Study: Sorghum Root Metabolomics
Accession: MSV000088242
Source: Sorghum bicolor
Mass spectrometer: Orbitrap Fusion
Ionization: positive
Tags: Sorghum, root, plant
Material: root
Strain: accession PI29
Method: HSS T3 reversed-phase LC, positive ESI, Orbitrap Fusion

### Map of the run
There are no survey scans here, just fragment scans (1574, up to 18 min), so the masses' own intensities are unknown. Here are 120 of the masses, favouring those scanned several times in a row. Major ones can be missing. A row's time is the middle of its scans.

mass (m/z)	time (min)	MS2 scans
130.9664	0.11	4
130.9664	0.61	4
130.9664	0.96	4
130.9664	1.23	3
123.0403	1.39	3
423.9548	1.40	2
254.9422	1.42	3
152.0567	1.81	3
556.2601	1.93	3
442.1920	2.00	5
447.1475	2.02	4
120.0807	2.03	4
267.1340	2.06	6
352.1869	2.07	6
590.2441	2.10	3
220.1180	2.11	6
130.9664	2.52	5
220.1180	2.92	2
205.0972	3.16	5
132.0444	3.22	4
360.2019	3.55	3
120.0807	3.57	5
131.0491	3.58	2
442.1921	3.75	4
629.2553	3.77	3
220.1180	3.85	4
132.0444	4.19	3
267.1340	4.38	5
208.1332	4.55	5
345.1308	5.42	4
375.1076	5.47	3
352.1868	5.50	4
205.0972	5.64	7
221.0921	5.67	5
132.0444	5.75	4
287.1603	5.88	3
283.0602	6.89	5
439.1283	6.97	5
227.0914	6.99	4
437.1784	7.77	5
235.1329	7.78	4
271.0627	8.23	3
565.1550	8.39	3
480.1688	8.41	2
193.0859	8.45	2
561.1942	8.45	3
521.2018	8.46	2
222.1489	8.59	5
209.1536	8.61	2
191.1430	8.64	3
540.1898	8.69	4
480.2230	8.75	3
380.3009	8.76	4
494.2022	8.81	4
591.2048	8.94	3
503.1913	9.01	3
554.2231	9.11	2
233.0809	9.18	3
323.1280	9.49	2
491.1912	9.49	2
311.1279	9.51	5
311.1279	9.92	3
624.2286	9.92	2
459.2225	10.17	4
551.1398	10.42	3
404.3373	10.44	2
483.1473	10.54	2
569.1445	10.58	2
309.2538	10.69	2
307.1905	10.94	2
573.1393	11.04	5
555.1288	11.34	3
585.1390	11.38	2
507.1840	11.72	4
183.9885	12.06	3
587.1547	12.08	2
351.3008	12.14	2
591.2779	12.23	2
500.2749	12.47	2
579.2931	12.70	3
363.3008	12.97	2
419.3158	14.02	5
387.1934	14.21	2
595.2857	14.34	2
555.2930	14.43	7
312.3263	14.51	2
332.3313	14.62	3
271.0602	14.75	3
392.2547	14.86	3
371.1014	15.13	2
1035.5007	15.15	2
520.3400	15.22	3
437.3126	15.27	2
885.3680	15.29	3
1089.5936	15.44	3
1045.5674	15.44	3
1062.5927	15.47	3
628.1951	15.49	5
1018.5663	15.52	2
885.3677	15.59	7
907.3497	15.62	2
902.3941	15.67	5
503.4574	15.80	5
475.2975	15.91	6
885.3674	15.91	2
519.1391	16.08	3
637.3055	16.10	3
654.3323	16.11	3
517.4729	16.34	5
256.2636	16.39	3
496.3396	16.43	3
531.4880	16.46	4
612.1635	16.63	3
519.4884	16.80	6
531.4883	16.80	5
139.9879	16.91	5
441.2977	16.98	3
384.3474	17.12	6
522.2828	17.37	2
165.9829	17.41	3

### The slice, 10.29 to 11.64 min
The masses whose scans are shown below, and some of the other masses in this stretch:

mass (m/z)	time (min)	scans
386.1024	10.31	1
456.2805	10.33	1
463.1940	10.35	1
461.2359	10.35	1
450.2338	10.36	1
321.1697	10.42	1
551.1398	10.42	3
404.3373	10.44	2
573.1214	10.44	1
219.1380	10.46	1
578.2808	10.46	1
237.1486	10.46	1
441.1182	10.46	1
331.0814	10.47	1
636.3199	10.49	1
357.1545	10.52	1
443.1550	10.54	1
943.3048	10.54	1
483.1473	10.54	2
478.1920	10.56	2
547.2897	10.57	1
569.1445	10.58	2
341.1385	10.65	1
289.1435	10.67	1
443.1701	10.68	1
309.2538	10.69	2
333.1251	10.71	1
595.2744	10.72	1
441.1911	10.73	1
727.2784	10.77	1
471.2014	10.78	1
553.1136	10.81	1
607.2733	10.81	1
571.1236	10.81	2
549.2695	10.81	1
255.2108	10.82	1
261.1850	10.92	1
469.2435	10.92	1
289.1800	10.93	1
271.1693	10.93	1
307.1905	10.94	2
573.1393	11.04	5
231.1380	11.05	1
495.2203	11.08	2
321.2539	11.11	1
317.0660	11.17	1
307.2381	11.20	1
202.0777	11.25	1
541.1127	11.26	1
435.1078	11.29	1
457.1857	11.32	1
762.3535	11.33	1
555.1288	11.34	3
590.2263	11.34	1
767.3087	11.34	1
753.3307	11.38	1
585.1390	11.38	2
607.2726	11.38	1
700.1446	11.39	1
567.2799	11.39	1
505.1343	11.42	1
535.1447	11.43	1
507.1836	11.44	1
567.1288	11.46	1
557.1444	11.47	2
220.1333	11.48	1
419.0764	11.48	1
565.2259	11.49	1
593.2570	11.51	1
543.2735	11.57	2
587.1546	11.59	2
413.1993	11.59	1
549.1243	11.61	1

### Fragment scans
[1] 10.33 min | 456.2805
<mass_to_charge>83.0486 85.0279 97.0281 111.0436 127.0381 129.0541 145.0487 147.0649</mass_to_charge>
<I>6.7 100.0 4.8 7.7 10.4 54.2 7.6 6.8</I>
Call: Tentatively CCCCCCCCOC1OC(COC2OC(C)C(O)C(O)C2O)C(O)C(O)C1O or a related isomer (C20H38O10, [M+NH4]+). Likely class: Fatty Acyls.
Chance of each structure for C20H38O10 [M+NH4]+:
CCCCCCCCOC1OC(COC2OC(C)C(O)C(O)C2O)C(O)C(O)C1O: 0.17
CCCCCCCCOC1OC(CO)C(O)C(O)C1OC1OC(C)C(O)C(O)C1O: 0.05
CCCCCCCCOC1OC(CO)C(OC2OC(C)C(O)C(O)C2O)C(O)C1O: 0.05
CCCCCCCCOC1OC(CO)C(O)C(OC2OC(C)C(O)C(O)C2O)C1O: 0.04
other: 0.69
Peak assignments:
83.0486: C5H7O+
85.0279: C4H5O2+
97.0281: C5H5O2+
111.0436: C6H7O2+
127.0381: C6H7O3+
129.0541: C6H9O3+
145.0487: C6H9O4+
147.0649: C6H11O4+

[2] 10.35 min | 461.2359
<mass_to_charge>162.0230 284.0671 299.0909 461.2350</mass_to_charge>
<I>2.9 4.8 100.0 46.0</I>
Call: Elutes with scan 1, and the two masses fit one molecule, C20H38O10, as [M+NH4]+ there and [M+Na]+ here. The ion is then C20H38NaO10+.

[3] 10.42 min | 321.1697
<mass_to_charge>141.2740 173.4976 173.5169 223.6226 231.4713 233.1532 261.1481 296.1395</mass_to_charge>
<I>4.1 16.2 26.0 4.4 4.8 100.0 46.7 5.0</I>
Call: Ion formula C18H25O5+; adduct and structure open.
Peak assignments:
233.1532: C15H21O2+ (loss of C3H4O3)
261.1481: C16H21O3+ (loss of C2H4O2)

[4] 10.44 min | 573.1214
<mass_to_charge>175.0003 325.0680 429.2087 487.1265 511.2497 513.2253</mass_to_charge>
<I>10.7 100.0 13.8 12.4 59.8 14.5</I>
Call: Ion C25H26NaO14+, likely [M+Na]+ of C25H26O14; structure open.
Peak assignments:
175.0003: C7H4NaO4+
325.0680: C16H14NaO6+

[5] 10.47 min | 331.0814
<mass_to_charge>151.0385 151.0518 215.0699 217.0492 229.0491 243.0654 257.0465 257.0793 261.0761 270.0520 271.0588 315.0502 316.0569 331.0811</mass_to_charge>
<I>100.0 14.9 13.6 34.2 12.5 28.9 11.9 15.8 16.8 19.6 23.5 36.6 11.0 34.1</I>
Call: Ion formula C17H15O7+; adduct and structure open.
Peak assignments:
151.0385: C8H7O3+
215.0699: C13H11O3+
217.0492: C12H9O4+
229.0491: C13H9O4+
257.0793: C15H13O4+ (loss of C2H2O3)
270.0520: C15H10O5+•
271.0588: C15H11O5+ (loss of C2H4O2)
316.0569: C16H12O7+•
331.0811: C17H15O7+ precursor

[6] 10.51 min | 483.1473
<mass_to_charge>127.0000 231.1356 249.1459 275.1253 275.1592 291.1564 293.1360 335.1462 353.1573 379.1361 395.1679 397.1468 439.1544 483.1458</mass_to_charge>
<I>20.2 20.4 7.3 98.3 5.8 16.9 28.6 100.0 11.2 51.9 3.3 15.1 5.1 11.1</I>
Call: Ion C20H28NaO12+, likely [M+Na]+ of C20H28O12; structure open.
Peak assignments:
127.0000: C3H4NaO4+
231.1356: C13H20NaO2+
249.1459: C13H22NaO3+
275.1253: C14H20NaO4+
291.1564: C15H24NaO4+
335.1462: C16H24NaO6+
353.1573: C18H25O7+
379.1361: C17H24NaO8+
397.1468: C19H25O9+ (loss of CH3NaO3)
483.1458: C20H28NaO12+ precursor

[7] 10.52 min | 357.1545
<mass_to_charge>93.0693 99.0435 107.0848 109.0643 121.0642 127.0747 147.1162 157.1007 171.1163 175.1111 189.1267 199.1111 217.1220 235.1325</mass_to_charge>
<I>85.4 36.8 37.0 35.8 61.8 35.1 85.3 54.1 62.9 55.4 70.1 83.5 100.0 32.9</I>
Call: Ion C17H25O8+, likely [M+H]+ of C17H24O8; structure open.
Peak assignments:
93.0693: C7H9+
99.0435: C5H7O2+
107.0848: C8H11+
109.0643: C7H9O+
121.0642: C8H9O+
127.0747: C7H11O2+
147.1162: C11H15+
157.1007: C12H13+
171.1163: C13H15+
175.1111: C12H15O+
189.1267: C13H17O+
199.1111: C14H15O+
217.1220: C14H17O2+
235.1325: C14H19O3+

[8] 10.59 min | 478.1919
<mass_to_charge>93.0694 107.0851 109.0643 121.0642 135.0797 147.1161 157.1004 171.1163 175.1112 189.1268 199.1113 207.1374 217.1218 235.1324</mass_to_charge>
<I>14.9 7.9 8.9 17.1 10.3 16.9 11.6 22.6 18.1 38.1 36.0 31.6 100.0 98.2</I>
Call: Appears at about the same time as scan 6, and the two masses fit one molecule, C20H28O12, as [M+Na]+ there and [M+NH4]+ here. The ion is then C20H32NO12+.
Peak assignments:
93.0694: C7H9+
107.0851: C8H11+
109.0643: C7H9O+
121.0642: C8H9O+
135.0797: C9H11O+
147.1161: C11H15+
157.1004: C12H13+
171.1163: C13H15+
175.1112: C12H15O+
189.1268: C13H17O+
199.1113: C14H15O+
207.1374: C13H19O2+
217.1218: C14H17O2+
235.1324: C14H19O3+

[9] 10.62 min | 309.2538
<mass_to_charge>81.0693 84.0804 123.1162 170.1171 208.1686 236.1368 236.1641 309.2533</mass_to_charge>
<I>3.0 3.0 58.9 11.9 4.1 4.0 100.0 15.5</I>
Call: Ion C18H33N2O2+, likely [M+H]+ of C18H32N2O2; structure open.
Peak assignments:
123.1162: C9H15+
170.1171: C9H16NO2+
208.1686: C13H22NO+
236.1641: C14H22NO2+ (loss of C4H11N)
309.2533: C18H33N2O2+ precursor

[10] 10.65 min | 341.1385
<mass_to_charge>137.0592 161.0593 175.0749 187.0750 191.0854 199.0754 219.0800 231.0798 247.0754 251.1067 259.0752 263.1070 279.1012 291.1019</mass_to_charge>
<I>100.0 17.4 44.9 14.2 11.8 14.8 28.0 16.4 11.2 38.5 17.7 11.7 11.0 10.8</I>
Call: Ion formula C20H21O5+; adduct and structure open.
Chance of each structure for C20H22O6 [M+H-H2O]+:
Dehydrodiconiferyl alcohol, COc1cc(C2Oc3c(OC)cc(C=CCO)cc3C2CO)ccc1O: 0.09
COc1cc(C2Oc3cc(C=CCO)cc(OC)c3C2CO)ccc1O: 0.03
other: 0.88
Peak assignments:
137.0592: C8H9O2+
161.0593: C10H9O2+
175.0749: C11H11O2+
187.0750: C12H11O2+
191.0854: C15H11+
199.0754: C13H11O2+
219.0800: C16H11O+
231.0798: C17H11O+
247.0754: C17H11O2+
251.1067: C17H15O2+ (loss of C3H6O3)
259.0752: C18H11O2+
279.1012: C18H15O3+ (loss of C2H6O2)

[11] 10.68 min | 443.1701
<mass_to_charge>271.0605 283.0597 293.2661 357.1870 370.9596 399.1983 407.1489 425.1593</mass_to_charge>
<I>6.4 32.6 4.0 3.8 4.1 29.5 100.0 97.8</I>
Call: Ion C24H27O8+, likely [M+H]+ of C24H26O8; structure open.

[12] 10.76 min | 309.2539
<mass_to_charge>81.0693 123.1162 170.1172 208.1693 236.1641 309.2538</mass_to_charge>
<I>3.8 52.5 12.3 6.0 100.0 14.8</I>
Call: Ion C18H33N2O2+, likely [M+H]+ of C18H32N2O2; structure open.
Peak assignments:
123.1162: C9H15+
170.1172: C9H16NO2+
208.1693: C13H22NO+
236.1641: C14H22NO2+ (loss of C4H11N)
309.2538: C18H33N2O2+ precursor

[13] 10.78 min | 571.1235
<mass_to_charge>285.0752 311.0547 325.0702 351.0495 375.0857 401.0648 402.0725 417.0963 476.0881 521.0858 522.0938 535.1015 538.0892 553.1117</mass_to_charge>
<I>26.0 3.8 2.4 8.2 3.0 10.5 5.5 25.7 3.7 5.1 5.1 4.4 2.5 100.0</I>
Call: Ion C31H23O11+, likely [M+H]+ of C31H22O11; structure open.
Peak assignments:
285.0752: C16H13O5+
351.0495: C19H11O7+
401.0648: C23H13O7+
417.0963: C24H17O7+
521.0858: C30H17O9+
535.1015: C31H19O9+ (loss of 2 H2O)
553.1117: C31H21O10+ (loss of H2O)

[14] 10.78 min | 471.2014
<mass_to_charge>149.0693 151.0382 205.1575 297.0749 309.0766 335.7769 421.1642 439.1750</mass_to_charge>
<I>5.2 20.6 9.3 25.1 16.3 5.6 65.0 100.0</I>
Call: Ion C26H31O8+, likely [M+H]+ of C26H30O8; structure open.

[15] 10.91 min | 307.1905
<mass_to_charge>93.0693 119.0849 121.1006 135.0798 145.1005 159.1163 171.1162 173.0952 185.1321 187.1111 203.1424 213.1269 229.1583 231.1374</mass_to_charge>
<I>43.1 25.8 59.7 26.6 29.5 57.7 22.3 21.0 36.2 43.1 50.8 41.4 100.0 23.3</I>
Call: Ion formula C18H27O4+; adduct and structure open.
Peak assignments:
93.0693: C7H9+
119.0849: C9H11+
121.1006: C9H13+
135.0798: C9H11O+
145.1005: C11H13+
159.1163: C12H15+
171.1162: C13H15+
173.0952: C12H13O+
185.1321: C14H17+
187.1111: C13H15O+
203.1424: C14H19O+
213.1269: C15H17O+
229.1583: C16H21O+ (loss of C2H6O3)
231.1374: C15H19O2+ (loss of C3H8O2)

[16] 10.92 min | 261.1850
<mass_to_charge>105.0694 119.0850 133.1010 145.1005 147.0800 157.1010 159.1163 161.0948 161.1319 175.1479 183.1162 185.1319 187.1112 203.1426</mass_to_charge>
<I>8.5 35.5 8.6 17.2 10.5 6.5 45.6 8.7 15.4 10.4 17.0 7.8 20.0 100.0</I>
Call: Ion formula C17H25O2+; adduct and structure open.
Peak assignments:
105.0694: C8H9+
119.0850: C9H11+
133.1010: C10H13+
145.1005: C11H13+
147.0800: C10H11O+
157.1010: C12H13+
159.1163: C12H15+
161.0948: C11H13O+
161.1319: C12H17+
175.1479: C13H19+ (loss of C4H6O2)
183.1162: C14H15+
185.1319: C14H17+ (loss of C3H8O2)
187.1112: C13H15O+ (loss of C4H10O)
203.1426: C14H19O+ (loss of C3H6O)

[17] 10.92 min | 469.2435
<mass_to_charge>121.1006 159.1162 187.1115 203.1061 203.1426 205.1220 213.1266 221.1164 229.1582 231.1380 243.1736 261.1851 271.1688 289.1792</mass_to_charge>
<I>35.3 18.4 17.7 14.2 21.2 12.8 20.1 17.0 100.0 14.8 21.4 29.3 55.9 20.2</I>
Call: Ion formula C24H37O9+; adduct and structure open.
Peak assignments:
121.1006: C9H13+
159.1162: C12H15+
187.1115: C13H15O+
203.1061: C13H15O2+
203.1426: C14H19O+
205.1220: C13H17O2+
213.1266: C15H17O+
221.1164: C13H17O3+
229.1582: C16H21O+
231.1380: C15H19O2+
243.1736: C17H23O+
271.1688: C18H23O2+
289.1792: C18H25O3+

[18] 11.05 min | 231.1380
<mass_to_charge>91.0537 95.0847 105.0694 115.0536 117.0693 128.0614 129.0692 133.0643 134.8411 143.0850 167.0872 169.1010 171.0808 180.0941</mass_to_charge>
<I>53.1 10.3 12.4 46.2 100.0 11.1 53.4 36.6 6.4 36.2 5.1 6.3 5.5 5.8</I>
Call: Ion formula C15H19O2+; adduct and structure open.
Peak assignments:
91.0537: C7H7+
95.0847: C7H11+
105.0694: C8H9+
115.0536: C9H7+
117.0693: C9H9+
128.0614: C10H8+•
129.0692: C10H9+
133.0643: C9H9O+ (loss of C6H10O)
143.0850: C11H11+ (loss of C4H8O2)
169.1010: C13H13+ (loss of C2H6O2)
171.0808: C12H11O+ (loss of C3H8O)

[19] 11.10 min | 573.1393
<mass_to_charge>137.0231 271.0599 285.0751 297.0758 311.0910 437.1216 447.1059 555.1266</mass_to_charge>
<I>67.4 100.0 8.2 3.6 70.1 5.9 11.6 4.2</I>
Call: Ion formula probably C31H25O11+.
Peak assignments:
137.0231: C7H5O3+
271.0599: C15H11O5+
285.0751: C16H13O5+
311.0910: C18H15O5+
437.1216: C24H21O8+
447.1059: C25H19O8+
555.1266: C31H23O10+ (loss of H2O)

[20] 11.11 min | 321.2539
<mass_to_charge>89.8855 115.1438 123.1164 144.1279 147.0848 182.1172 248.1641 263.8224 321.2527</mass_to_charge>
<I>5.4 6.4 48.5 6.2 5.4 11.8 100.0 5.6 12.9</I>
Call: Ion C19H33N2O2+, likely [M+H]+ of C19H32N2O2; structure open.
Peak assignments:
123.1164: C9H15+
182.1172: C10H16NO2+
248.1641: C15H22NO2+ (loss of C4H11N)
321.2527: C19H33N2O2+ precursor

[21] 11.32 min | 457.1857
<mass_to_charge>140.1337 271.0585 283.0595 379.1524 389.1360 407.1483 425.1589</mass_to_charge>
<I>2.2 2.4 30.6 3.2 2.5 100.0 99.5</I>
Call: Ion formula C25H29O8+; adduct and structure open.
Peak assignments:
283.0595: C16H11O5+
407.1483: C24H23O6+
425.1589: C24H25O7+ (loss of CH4O)

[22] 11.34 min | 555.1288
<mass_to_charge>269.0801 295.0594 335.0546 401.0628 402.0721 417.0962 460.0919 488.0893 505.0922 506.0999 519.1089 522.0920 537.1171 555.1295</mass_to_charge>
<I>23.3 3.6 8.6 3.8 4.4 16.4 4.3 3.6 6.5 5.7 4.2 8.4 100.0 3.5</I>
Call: Ion C31H23O10+, likely [M+H]+ of C31H22O10; structure open.
Peak assignments:
269.0801: C16H13O4+
335.0546: C19H11O6+
417.0962: C24H17O7+
537.1171: C31H21O9+ (loss of H2O)
555.1295: C31H23O10+ precursor

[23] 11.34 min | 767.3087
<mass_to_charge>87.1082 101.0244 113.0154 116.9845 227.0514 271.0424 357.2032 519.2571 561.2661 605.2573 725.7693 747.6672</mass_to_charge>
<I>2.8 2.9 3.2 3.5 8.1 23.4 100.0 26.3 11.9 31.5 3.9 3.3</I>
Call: Ion C35H52NaO17+, likely [M+Na]+ of C35H52O17; structure open. Likely class: Prenol lipids.
Peak assignments:
227.0514: C8H12NaO6+
271.0424: C9H12NaO8+
357.2032: C20H30NaO4+
519.2571: C28H39O9+
605.2573: C31H41O12+

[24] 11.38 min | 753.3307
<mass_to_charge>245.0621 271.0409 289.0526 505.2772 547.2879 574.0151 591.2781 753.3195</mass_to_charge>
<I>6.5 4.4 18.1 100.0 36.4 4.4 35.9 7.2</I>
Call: Ion C35H54NaO16+, likely [M+Na]+ of C35H54O16; structure open.
Peak assignments:
245.0621: C8H14NaO7+
271.0409: C9H12NaO8+
289.0526: C9H14NaO9+
505.2772: C28H41O8+
547.2879: C30H43O9+
591.2781: C31H43O11+
753.3195: C35H54NaO16+ precursor

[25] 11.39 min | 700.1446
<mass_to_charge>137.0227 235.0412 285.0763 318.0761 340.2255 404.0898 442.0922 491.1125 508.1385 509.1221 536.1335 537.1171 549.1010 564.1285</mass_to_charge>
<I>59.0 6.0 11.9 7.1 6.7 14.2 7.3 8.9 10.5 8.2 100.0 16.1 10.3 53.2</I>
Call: Formula C25H28F3N3O17 ([M+H]+), rings plus double bonds: 12. No structure assigned.
Peak assignments:
137.0227: C7H5O3+
404.0898: C12H17F3N3O9+

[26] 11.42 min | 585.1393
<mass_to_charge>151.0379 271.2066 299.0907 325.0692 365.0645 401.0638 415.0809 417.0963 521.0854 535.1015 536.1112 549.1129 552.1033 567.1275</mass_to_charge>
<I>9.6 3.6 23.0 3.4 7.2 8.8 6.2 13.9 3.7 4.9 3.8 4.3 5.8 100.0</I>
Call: Ion C32H25O11+, likely [M+H]+ of C32H24O11; structure open.
Peak assignments:
151.0379: C8H7O3+
299.0907: C17H15O5+
365.0645: C20H13O7+
401.0638: C23H13O7+
415.0809: C24H15O7+
417.0963: C24H17O7+
535.1015: C31H19O9+
567.1275: C32H23O10+ (loss of H2O)

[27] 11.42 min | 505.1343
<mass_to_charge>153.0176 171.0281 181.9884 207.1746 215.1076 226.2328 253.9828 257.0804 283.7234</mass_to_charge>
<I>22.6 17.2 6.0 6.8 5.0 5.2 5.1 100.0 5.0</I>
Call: Ion C24H25O12+, likely [M+H]+ of C24H24O12; structure open. Likely class: Flavonoids.
Chance of each structure for C24H24O12 [M+H]+:
O=C(O)CC(=O)OCC1OC(Oc2cc(O)c3c(c2)OC(c2ccccc2)CC3=O)C(O)C(O)C1O (in silico): 0.21
other: 0.79
Peak assignments:
153.0176: C7H5O4+
171.0281: C7H7O5+
257.0804: C15H13O4+

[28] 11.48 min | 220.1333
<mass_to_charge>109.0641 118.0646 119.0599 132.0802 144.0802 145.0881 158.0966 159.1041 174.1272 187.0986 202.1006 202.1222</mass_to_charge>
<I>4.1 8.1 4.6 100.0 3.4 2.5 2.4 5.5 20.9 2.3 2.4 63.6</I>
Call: Ion C13H18NO2+, likely [M+H]+ of C13H17NO2; structure open.
Peak assignments:
109.0641: C7H9O+
118.0646: C8H8N+
132.0802: C9H10N+ (loss of C4H8O2)
174.1272: C12H16N+ (loss of CH2O2)
202.1222: C13H16NO+ (loss of H2O)

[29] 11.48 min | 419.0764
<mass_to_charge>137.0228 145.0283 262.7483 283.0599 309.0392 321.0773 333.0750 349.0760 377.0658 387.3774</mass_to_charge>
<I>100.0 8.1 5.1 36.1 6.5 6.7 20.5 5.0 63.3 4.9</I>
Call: Ion formula probably C23H15O8+. This ion alone may not settle the call.
Peak assignments:
137.0228: C7H5O3+
145.0283: C9H5O2+
283.0599: C16H11O5+
309.0392: C17H9O6+
333.0750: C20H13O5+ (loss of C3H2O3)

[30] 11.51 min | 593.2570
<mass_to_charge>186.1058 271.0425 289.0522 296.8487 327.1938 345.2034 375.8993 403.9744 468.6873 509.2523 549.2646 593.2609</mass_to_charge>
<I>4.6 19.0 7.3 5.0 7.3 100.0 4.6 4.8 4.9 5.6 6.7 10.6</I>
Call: Ion C28H42NaO12+, likely [M+Na]+ of C28H42O12; structure open.
Peak assignments:
289.0522: C9H14NaO9+
327.1938: C21H27O3+
345.2034: C19H30NaO4+
549.2646: C27H42NaO10+ (loss of CO2)
593.2609: C28H42NaO12+ precursor

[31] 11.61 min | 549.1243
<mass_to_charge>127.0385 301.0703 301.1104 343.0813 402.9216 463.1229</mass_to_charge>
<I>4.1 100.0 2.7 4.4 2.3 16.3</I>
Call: Ion formula C25H25O14+; adduct and structure open.
Peak assignments:
127.0385: C6H7O3+
301.0703: C16H13O6+
463.1229: C22H23O11+ (loss of C3H2O3)

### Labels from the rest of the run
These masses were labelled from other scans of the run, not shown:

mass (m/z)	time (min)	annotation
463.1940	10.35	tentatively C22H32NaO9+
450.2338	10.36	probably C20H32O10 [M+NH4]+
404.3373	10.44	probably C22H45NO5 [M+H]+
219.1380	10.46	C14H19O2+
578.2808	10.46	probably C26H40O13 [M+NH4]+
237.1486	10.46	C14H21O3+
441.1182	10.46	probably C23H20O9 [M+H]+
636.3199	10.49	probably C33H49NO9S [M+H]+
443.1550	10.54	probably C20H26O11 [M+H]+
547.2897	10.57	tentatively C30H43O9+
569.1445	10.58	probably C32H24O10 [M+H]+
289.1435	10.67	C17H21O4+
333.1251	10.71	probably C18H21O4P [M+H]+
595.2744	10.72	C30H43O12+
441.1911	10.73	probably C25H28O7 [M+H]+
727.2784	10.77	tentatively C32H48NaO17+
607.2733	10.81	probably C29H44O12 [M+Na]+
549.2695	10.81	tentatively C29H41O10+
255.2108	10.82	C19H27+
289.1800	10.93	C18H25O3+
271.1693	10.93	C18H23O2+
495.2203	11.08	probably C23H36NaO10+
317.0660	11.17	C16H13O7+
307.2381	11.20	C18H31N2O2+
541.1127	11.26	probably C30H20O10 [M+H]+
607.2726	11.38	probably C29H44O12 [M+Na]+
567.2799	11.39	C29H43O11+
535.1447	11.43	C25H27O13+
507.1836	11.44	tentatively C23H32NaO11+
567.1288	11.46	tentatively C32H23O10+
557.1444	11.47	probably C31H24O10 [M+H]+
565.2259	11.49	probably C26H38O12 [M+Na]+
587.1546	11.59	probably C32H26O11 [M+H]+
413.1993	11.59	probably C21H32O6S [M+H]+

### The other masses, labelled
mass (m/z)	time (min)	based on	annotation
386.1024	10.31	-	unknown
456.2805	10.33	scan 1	tentatively CCCCCCCCOC1OC(COC2OC(C)C(O)C(O)C2O)C(O)C(O)C1O or an isomer, C20H38O10 [M+NH4]+
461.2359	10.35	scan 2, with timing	probably [M+Na]+ of the molecule that gives 456.2805 (C20H38O10)
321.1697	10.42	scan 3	C18H25O5+
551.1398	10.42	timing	probably [M+H]+ of the molecule that gives 573.1214 (C25H26O14)
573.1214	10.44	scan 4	probably C25H26O14 [M+Na]+
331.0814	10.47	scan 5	C17H15O7+
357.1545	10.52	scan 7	probably C17H24O8 [M+H]+
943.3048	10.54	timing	probably [2M+Na]+ of the molecule that gives 483.1473 (C20H28O12)
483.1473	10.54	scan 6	probably C20H28O12 [M+Na]+
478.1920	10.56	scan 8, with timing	probably [M+NH4]+ of the molecule that gives 483.1473 (C20H28O12)
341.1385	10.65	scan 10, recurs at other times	C20H21O5+ (perhaps background, or a peak's tail)
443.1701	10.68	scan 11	probably C24H26O8 [M+H]+
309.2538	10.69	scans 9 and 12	probably C18H32N2O2 [M+H]+
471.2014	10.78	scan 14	probably C26H30O8 [M+H]+
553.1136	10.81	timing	probably [M+H-H2O]+ of the molecule that gives 571.1236 (C31H22O11)
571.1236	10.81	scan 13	probably C31H22O11 [M+H]+
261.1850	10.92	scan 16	C17H25O2+
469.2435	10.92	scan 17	C24H37O9+
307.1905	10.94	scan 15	C18H27O4+
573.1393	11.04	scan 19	tentatively C31H25O11+
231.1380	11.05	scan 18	C15H19O2+
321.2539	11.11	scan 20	probably C19H32N2O2 [M+H]+
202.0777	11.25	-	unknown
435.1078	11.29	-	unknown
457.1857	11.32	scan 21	C25H29O8+
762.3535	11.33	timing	probably [M+NH4]+ of the molecule that gives 767.3087 (C35H52O17)
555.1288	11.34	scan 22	probably C31H22O10 [M+H]+
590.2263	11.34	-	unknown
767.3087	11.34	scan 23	probably C35H52O17 [M+Na]+
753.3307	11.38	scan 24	probably C35H54O16 [M+Na]+
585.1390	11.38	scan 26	probably C32H24O11 [M+H]+
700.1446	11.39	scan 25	probably C25H28F3N3O17 [M+H]+
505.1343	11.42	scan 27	probably C24H24O12 [M+H]+
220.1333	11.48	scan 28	probably C13H17NO2 [M+H]+
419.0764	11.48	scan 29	tentatively C23H15O8+
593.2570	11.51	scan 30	probably C28H42O12 [M+Na]+
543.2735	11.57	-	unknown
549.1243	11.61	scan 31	C25H25O14+

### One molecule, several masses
- At 10.33 min, 2 masses probably come from one molecule, tentatively CCCCCCCCOC1OC(COC2OC(C)C(O)C(O)C2O)C(O)C(O)C1O or an isomer (C20H38O10): 456.2805 [M+NH4]+ and 461.2359 [M+Na]+.
- At 10.44 min, 2 masses probably come from one molecule, C25H26O14: 573.1214 [M+Na]+ and 551.1398 [M+H]+.
- At 10.54 min, 3 masses probably come from one molecule, C20H28O12: 483.1473 [M+Na]+, 478.1920 [M+NH4]+ and 943.3048 [2M+Na]+.
- At 10.81 min, 2 masses probably come from one molecule, C31H22O11: 571.1236 [M+H]+ and 553.1136 [M+H-H2O]+.
- At 11.34 min, 2 masses probably come from one molecule, C35H52O17: 767.3087 [M+Na]+ and 762.3535 [M+NH4]+.